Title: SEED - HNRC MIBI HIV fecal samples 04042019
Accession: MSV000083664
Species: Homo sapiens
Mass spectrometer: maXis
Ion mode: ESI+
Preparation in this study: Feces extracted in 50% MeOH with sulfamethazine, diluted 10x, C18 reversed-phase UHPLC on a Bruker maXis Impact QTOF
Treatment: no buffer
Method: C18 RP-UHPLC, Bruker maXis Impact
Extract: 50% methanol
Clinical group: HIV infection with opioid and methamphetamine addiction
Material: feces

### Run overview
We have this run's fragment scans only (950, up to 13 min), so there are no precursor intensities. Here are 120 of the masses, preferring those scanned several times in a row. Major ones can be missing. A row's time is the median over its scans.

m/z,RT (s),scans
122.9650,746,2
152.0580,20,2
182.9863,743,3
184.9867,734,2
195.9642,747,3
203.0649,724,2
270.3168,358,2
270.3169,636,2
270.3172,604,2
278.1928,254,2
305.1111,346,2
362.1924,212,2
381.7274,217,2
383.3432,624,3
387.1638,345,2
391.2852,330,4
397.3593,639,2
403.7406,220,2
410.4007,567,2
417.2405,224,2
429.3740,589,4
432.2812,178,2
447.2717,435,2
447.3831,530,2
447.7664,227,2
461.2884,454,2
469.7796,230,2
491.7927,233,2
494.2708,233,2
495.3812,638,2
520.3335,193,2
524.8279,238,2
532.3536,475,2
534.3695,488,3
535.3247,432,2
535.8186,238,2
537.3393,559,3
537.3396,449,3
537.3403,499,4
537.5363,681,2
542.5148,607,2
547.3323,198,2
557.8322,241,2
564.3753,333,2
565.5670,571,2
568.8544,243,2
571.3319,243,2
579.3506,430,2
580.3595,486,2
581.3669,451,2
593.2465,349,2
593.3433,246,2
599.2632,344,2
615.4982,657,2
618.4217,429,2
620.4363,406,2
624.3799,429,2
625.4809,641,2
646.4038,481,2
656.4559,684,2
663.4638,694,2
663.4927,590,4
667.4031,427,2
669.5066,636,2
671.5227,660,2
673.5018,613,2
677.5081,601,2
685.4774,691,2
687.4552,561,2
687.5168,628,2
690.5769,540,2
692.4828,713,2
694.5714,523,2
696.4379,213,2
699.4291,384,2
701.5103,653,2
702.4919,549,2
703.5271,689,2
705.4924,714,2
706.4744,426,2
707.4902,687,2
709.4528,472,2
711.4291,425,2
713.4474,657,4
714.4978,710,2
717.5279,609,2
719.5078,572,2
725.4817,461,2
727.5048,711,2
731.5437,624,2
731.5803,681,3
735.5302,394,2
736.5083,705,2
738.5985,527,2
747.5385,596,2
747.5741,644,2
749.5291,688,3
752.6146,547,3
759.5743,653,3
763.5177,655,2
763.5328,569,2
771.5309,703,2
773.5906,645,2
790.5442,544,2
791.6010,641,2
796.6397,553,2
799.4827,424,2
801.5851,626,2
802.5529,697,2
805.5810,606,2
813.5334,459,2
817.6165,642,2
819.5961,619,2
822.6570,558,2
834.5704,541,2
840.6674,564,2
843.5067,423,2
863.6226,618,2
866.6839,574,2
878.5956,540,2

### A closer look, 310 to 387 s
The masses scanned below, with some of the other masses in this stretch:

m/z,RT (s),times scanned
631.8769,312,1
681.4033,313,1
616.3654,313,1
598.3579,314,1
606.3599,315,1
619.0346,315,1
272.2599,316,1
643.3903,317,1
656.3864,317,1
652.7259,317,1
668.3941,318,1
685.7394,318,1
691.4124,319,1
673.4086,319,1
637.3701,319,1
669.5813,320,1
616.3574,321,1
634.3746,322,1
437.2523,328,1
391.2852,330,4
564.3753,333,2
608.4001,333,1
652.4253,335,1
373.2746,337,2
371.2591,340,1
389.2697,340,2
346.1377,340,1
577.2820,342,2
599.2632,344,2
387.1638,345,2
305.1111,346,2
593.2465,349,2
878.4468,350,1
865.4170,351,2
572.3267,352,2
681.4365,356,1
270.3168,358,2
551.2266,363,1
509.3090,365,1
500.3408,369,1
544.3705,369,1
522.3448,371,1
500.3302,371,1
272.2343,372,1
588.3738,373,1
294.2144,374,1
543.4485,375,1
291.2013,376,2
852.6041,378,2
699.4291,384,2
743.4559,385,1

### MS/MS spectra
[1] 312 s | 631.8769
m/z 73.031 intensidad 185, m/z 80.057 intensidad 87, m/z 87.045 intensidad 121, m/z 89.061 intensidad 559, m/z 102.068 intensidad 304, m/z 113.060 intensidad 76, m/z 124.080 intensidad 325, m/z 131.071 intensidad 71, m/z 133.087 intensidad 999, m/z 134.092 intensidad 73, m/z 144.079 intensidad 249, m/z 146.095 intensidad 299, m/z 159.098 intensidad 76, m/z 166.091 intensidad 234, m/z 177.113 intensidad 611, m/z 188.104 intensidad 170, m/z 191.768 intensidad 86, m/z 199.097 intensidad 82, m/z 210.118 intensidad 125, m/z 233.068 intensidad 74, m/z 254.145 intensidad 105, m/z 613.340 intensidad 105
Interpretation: By mass alone: 89.061 C4H9O2+, 87.045 C4H7O2+. Commonly read as 89.061 (polyethylene glycol unit), though other structures fit. Formula: undetermined. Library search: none.

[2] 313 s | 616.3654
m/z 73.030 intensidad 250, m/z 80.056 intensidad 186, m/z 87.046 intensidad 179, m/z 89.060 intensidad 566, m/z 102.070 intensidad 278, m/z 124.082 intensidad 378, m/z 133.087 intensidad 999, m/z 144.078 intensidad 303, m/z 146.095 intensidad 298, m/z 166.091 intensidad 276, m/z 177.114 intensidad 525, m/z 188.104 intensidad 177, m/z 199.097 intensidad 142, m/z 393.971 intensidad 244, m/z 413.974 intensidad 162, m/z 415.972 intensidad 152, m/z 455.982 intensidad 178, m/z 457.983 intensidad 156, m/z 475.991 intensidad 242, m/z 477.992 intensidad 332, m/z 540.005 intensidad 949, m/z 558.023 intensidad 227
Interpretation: By mass alone: 89.060 C4H9O2+, 87.046 C4H7O2+, 73.030 C3H5O2+. Commonly read as 89.060 (polyethylene glycol unit), though other structures fit. Formula: undetermined. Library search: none.

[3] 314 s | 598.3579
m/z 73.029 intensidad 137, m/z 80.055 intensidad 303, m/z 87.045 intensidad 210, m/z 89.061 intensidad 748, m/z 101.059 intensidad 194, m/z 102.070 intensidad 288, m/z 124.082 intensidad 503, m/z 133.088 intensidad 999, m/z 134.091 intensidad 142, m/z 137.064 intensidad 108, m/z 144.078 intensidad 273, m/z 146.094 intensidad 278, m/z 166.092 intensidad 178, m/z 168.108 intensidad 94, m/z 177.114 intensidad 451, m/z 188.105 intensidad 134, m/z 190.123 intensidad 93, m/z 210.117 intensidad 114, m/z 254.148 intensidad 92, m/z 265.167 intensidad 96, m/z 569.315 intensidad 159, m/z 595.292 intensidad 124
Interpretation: By mass alone: 89.061 C4H9O2+, 87.045 C4H7O2+, 73.029 C3H5O2+. Commonly read as 89.061 (polyethylene glycol unit), though other structures fit. Formula: undetermined. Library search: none.

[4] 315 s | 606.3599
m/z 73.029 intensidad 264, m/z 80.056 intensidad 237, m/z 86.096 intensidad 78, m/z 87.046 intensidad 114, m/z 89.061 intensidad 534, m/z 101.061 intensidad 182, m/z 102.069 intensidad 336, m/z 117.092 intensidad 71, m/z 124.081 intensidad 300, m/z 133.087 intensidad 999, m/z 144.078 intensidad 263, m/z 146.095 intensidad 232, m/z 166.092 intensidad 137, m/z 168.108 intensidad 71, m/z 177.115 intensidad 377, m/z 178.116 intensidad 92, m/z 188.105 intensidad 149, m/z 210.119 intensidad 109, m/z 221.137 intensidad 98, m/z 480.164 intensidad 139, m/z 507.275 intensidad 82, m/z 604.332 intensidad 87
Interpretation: By mass alone: 89.061 C4H9O2+, 86.096 C5H12N+, 73.029 C3H5O2+. Commonly read as 89.061 (polyethylene glycol unit), though other structures fit. Formula: undetermined. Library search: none.

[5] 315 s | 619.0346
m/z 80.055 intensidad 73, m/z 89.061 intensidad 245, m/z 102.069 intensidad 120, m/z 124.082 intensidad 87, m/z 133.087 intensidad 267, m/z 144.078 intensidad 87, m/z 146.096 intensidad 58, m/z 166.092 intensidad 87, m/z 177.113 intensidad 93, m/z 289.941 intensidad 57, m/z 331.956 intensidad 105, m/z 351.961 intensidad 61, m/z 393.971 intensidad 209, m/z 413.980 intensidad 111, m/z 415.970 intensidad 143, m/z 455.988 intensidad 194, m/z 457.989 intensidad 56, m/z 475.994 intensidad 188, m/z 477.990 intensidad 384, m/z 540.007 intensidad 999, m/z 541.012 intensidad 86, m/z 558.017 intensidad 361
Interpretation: By mass alone: 89.061 C4H9O2+. Commonly read as 89.061 (polyethylene glycol unit), though other structures fit. Formula: undetermined. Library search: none.

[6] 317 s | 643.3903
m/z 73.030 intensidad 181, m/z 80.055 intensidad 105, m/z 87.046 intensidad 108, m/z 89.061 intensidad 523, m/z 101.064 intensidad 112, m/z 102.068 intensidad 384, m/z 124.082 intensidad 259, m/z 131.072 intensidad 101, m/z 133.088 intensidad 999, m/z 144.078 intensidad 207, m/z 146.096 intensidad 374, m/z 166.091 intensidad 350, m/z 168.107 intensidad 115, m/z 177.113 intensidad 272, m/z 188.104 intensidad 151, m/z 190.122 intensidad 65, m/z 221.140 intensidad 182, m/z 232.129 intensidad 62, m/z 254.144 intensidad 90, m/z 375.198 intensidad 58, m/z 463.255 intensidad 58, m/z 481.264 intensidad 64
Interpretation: Tentative composition C30H59O14+.
Peaks: 73.030: C3H5O2+; 87.046: C4H7O2+; 89.061: C4H9O2+; 131.072: C6H11O3+; 177.113: C8H17O4+; 221.140: C10H21O5+; 481.264: C22H41O11+

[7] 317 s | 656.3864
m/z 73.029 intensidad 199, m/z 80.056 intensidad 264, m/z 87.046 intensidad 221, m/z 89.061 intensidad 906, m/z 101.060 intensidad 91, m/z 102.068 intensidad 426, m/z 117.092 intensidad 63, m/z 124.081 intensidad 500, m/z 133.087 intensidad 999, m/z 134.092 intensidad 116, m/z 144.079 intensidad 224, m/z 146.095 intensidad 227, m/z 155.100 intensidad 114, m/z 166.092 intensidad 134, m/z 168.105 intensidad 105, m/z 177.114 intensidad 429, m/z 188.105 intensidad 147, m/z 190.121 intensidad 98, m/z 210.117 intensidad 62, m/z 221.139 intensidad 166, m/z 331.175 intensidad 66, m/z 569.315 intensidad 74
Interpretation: By mass alone: 89.061 C4H9O2+, 87.046 C4H7O2+, 73.029 C3H5O2+. Commonly read as 89.061 (polyethylene glycol unit), though other structures fit. Formula: undetermined. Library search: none.

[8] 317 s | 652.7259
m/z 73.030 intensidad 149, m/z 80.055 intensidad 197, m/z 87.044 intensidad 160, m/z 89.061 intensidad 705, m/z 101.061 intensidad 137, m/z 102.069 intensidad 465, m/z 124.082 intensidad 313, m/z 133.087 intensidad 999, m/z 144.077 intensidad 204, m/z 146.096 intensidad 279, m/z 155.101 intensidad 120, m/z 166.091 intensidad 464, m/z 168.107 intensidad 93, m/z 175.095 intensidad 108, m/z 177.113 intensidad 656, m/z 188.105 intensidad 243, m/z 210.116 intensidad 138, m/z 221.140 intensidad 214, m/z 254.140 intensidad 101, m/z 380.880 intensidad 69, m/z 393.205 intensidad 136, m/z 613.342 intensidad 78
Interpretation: By mass alone: 89.061 C4H9O2+, 87.044 C4H7O2+, 73.030 C3H5O2+. Commonly read as 89.061 (polyethylene glycol unit), though other structures fit. Formula: undetermined. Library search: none.

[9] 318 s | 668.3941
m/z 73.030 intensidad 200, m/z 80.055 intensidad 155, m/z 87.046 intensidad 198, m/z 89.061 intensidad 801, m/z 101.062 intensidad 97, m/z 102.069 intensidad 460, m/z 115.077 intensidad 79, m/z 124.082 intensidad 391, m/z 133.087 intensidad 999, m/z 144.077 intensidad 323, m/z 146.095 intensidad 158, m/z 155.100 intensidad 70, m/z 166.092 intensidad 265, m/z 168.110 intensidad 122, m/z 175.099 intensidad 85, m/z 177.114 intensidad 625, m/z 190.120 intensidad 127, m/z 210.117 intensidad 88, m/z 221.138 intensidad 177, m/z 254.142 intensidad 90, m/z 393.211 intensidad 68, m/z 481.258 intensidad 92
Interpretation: By mass alone: 101.062 C5H9O2+, 89.061 C4H9O2+, 87.046 C4H7O2+, 73.030 C3H5O2+. Commonly read as 89.061 (polyethylene glycol unit), though other structures fit. Formula: undetermined. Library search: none.

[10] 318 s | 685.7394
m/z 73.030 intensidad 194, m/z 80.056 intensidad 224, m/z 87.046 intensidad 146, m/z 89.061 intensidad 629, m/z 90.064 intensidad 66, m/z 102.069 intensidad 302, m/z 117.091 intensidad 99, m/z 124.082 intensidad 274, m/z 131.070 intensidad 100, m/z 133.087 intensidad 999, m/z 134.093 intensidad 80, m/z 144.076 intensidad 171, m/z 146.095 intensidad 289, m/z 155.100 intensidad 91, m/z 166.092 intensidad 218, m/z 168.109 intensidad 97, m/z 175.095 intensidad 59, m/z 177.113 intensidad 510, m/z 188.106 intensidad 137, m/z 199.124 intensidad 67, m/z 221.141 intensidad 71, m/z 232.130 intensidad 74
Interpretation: By mass alone: 89.061 C4H9O2+, 87.046 C4H7O2+, 73.030 C3H5O2+. Commonly read as 89.061 (polyethylene glycol unit), though other structures fit. Formula: undetermined. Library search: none.

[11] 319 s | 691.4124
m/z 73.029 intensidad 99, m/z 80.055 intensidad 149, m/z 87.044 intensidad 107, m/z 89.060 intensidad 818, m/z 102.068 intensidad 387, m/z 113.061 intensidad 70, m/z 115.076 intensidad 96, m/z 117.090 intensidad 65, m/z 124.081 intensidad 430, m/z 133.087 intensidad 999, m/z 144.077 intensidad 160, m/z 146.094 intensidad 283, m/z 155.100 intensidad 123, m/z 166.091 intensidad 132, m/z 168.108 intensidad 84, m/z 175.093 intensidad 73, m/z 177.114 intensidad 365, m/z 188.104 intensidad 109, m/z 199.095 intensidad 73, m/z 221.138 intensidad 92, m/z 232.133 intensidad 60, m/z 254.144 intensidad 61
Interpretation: By mass alone: 89.060 C4H9O2+, 87.044 C4H7O2+, 73.029 C3H5O2+. Commonly read as 89.060 (polyethylene glycol unit), though other structures fit. Formula: undetermined. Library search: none.

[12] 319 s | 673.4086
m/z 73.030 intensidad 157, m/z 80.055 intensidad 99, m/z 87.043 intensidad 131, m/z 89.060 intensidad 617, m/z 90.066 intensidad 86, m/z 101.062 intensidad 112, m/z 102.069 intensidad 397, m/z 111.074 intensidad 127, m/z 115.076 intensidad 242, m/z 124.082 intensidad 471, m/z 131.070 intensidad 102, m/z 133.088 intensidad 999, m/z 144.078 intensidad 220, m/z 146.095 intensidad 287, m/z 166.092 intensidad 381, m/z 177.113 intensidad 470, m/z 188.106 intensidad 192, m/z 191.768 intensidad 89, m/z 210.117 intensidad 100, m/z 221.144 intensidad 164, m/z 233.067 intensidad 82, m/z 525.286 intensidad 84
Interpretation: By mass alone: 101.062 C5H9O2+, 89.060 C4H9O2+, 73.030 C3H5O2+. Commonly read as 89.060 (polyethylene glycol unit), though other structures fit. Formula: undetermined. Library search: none.

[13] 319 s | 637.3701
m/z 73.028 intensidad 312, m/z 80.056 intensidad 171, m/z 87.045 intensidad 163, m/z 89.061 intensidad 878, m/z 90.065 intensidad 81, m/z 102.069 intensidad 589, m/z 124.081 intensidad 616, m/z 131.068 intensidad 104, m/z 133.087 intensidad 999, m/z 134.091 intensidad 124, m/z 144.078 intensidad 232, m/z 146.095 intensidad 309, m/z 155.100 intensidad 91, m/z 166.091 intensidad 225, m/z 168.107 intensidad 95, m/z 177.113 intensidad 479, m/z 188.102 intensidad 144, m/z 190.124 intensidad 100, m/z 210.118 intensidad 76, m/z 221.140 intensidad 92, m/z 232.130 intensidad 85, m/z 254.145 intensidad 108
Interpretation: By mass alone: 89.061 C4H9O2+, 87.045 C4H7O2+, 73.028 C3H5O2+. Commonly read as 89.061 (polyethylene glycol unit), though other structures fit. Formula: undetermined. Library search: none.

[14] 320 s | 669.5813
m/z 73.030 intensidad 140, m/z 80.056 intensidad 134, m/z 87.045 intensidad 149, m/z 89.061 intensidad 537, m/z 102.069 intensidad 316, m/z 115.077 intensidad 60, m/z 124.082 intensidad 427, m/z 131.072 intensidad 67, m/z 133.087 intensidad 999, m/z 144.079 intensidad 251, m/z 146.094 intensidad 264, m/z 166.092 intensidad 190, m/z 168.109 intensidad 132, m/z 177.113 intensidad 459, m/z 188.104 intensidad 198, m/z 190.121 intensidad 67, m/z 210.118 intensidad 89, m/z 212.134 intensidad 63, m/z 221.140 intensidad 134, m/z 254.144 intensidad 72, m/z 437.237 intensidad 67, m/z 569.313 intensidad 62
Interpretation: By mass alone: 89.061 C4H9O2+, 87.045 C4H7O2+, 73.030 C3H5O2+. Commonly read as 89.061 (polyethylene glycol unit), though other structures fit. Formula: undetermined. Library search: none.

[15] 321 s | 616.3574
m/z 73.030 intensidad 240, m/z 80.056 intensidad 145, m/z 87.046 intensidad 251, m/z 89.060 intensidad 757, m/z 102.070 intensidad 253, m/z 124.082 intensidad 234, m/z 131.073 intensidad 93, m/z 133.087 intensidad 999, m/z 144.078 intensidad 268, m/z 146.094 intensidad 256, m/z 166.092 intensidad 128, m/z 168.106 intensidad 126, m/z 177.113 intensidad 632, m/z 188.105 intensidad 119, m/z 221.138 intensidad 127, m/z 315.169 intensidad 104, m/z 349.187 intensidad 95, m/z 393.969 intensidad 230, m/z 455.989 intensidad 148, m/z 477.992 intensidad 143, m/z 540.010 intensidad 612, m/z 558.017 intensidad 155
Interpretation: By mass alone: 89.060 C4H9O2+, 87.046 C4H7O2+, 73.030 C3H5O2+. Commonly read as 89.060 (polyethylene glycol unit), though other structures fit. Formula: undetermined. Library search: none.

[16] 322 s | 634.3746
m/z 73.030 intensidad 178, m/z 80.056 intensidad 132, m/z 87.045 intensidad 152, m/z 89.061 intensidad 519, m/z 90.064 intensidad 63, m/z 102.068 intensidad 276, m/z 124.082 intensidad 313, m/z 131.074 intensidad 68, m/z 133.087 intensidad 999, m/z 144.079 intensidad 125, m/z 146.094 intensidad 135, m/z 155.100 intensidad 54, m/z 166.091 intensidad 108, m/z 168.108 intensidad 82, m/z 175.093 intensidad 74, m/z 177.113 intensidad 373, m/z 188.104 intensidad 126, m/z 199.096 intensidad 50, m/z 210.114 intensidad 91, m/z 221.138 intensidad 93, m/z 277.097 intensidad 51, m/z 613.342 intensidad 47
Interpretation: By mass alone: 89.061 C4H9O2+, 87.045 C4H7O2+, 73.030 C3H5O2+. Commonly read as 89.061 (polyethylene glycol unit), though other structures fit. Formula: undetermined. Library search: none.

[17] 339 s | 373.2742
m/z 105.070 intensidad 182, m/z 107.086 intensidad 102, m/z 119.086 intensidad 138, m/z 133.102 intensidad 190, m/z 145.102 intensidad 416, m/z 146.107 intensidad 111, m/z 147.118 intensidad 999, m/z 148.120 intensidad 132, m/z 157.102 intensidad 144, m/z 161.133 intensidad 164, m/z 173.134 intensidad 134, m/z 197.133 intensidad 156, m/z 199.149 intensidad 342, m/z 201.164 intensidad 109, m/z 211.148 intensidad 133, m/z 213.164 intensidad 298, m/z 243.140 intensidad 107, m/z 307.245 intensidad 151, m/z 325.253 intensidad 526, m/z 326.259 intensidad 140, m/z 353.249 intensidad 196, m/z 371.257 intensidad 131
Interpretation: Level 3: related to the [M+H-H2O]+ ion of 3-alpha-7-beta-12-keto, CC(CCC(=O)O)C1CCC2C3C(O)CC4CC(O)CCC4(C)C3CC(=O)C12C, with -O (-15.9949 Da). 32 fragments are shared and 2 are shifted. That gives C24H37O3+. Treat the relationship as a lead only.
Peaks: 105.070: C8H9+; 107.086: C8H11+; 119.086: C9H11+; 145.102: C11H13+; 147.118: C11H15+; 157.102: C12H13+; 161.133: C12H17+; 173.134: C13H17+; 197.133: C15H17+; 199.149: C15H19+; 211.148: C16H19+; 213.164: C16H21+; 243.140: C16H19O2+; 307.245: C23H31+; 325.253: C23H33O+ loss of CH4O2

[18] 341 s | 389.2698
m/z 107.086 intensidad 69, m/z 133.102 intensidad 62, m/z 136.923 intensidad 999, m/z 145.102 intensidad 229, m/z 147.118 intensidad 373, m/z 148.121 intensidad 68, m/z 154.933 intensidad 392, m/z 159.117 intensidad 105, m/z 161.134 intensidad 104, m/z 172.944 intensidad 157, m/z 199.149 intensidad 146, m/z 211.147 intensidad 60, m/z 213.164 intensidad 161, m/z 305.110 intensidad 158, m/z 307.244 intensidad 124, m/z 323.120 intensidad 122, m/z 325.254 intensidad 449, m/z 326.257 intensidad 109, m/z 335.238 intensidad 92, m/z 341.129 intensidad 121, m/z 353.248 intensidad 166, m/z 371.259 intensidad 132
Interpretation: Tentative composition C24H37O4+. A better scan would help confirm this.

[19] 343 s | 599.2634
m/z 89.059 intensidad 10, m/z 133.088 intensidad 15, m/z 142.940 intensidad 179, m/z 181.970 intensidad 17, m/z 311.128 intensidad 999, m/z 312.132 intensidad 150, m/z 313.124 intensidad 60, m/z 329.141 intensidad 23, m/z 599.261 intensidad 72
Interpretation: Tentative composition C34H37N4O6+. What was isolated is the M+2 isotope of that ion.

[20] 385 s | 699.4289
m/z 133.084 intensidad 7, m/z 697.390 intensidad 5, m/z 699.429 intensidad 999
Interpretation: Composition C35H64NaO12+; not identified further. Another ion of the same compound would help confirm this.

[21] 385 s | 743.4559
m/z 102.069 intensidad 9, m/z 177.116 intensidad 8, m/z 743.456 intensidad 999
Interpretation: C37H68NaO13+; most likely C37H68O13 as [M+Na]+. No structure assigned. Another ion of the same compound would help confirm this.

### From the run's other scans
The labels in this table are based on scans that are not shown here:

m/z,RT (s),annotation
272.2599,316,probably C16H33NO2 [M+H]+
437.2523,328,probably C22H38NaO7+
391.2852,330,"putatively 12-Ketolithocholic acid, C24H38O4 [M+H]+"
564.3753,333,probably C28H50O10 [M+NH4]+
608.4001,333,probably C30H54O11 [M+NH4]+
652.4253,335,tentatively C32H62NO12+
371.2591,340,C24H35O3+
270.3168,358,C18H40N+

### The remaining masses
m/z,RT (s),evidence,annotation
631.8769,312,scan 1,unlabelled
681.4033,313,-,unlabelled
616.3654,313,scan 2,unlabelled
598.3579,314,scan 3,unlabelled
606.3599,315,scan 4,unlabelled
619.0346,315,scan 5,unlabelled
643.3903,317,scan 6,tentatively C30H59O14+
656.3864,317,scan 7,unlabelled
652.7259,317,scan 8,unlabelled
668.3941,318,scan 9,unlabelled
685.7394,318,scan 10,unlabelled
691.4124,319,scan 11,unlabelled
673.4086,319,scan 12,unlabelled
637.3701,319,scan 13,unlabelled
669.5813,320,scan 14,unlabelled
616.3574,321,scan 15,unlabelled
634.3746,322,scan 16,unlabelled
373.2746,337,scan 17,C24H37O3+
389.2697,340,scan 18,tentatively C24H37O4+
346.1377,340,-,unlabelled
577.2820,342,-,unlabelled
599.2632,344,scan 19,perhaps an isotope peak of C34H37N4O6+
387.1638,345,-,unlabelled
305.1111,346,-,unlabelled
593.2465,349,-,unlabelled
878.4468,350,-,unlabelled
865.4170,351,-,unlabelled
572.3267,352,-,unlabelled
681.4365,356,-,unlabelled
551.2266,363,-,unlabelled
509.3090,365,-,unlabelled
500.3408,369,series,"probably an ethoxylated polymer, in a series with steps of C2H4O"
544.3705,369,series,"probably an ethoxylated polymer, in a series with steps of C2H4O"
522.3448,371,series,"probably an ethoxylated polymer, in a series with steps of C2H4O"
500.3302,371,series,"probably an ethoxylated polymer, in a series with steps of C2H4O"
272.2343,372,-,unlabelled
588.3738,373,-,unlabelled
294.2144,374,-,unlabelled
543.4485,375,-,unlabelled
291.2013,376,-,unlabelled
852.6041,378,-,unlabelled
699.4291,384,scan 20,probably C35H64NaO12+
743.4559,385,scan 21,probably C37H68O13 [M+Na]+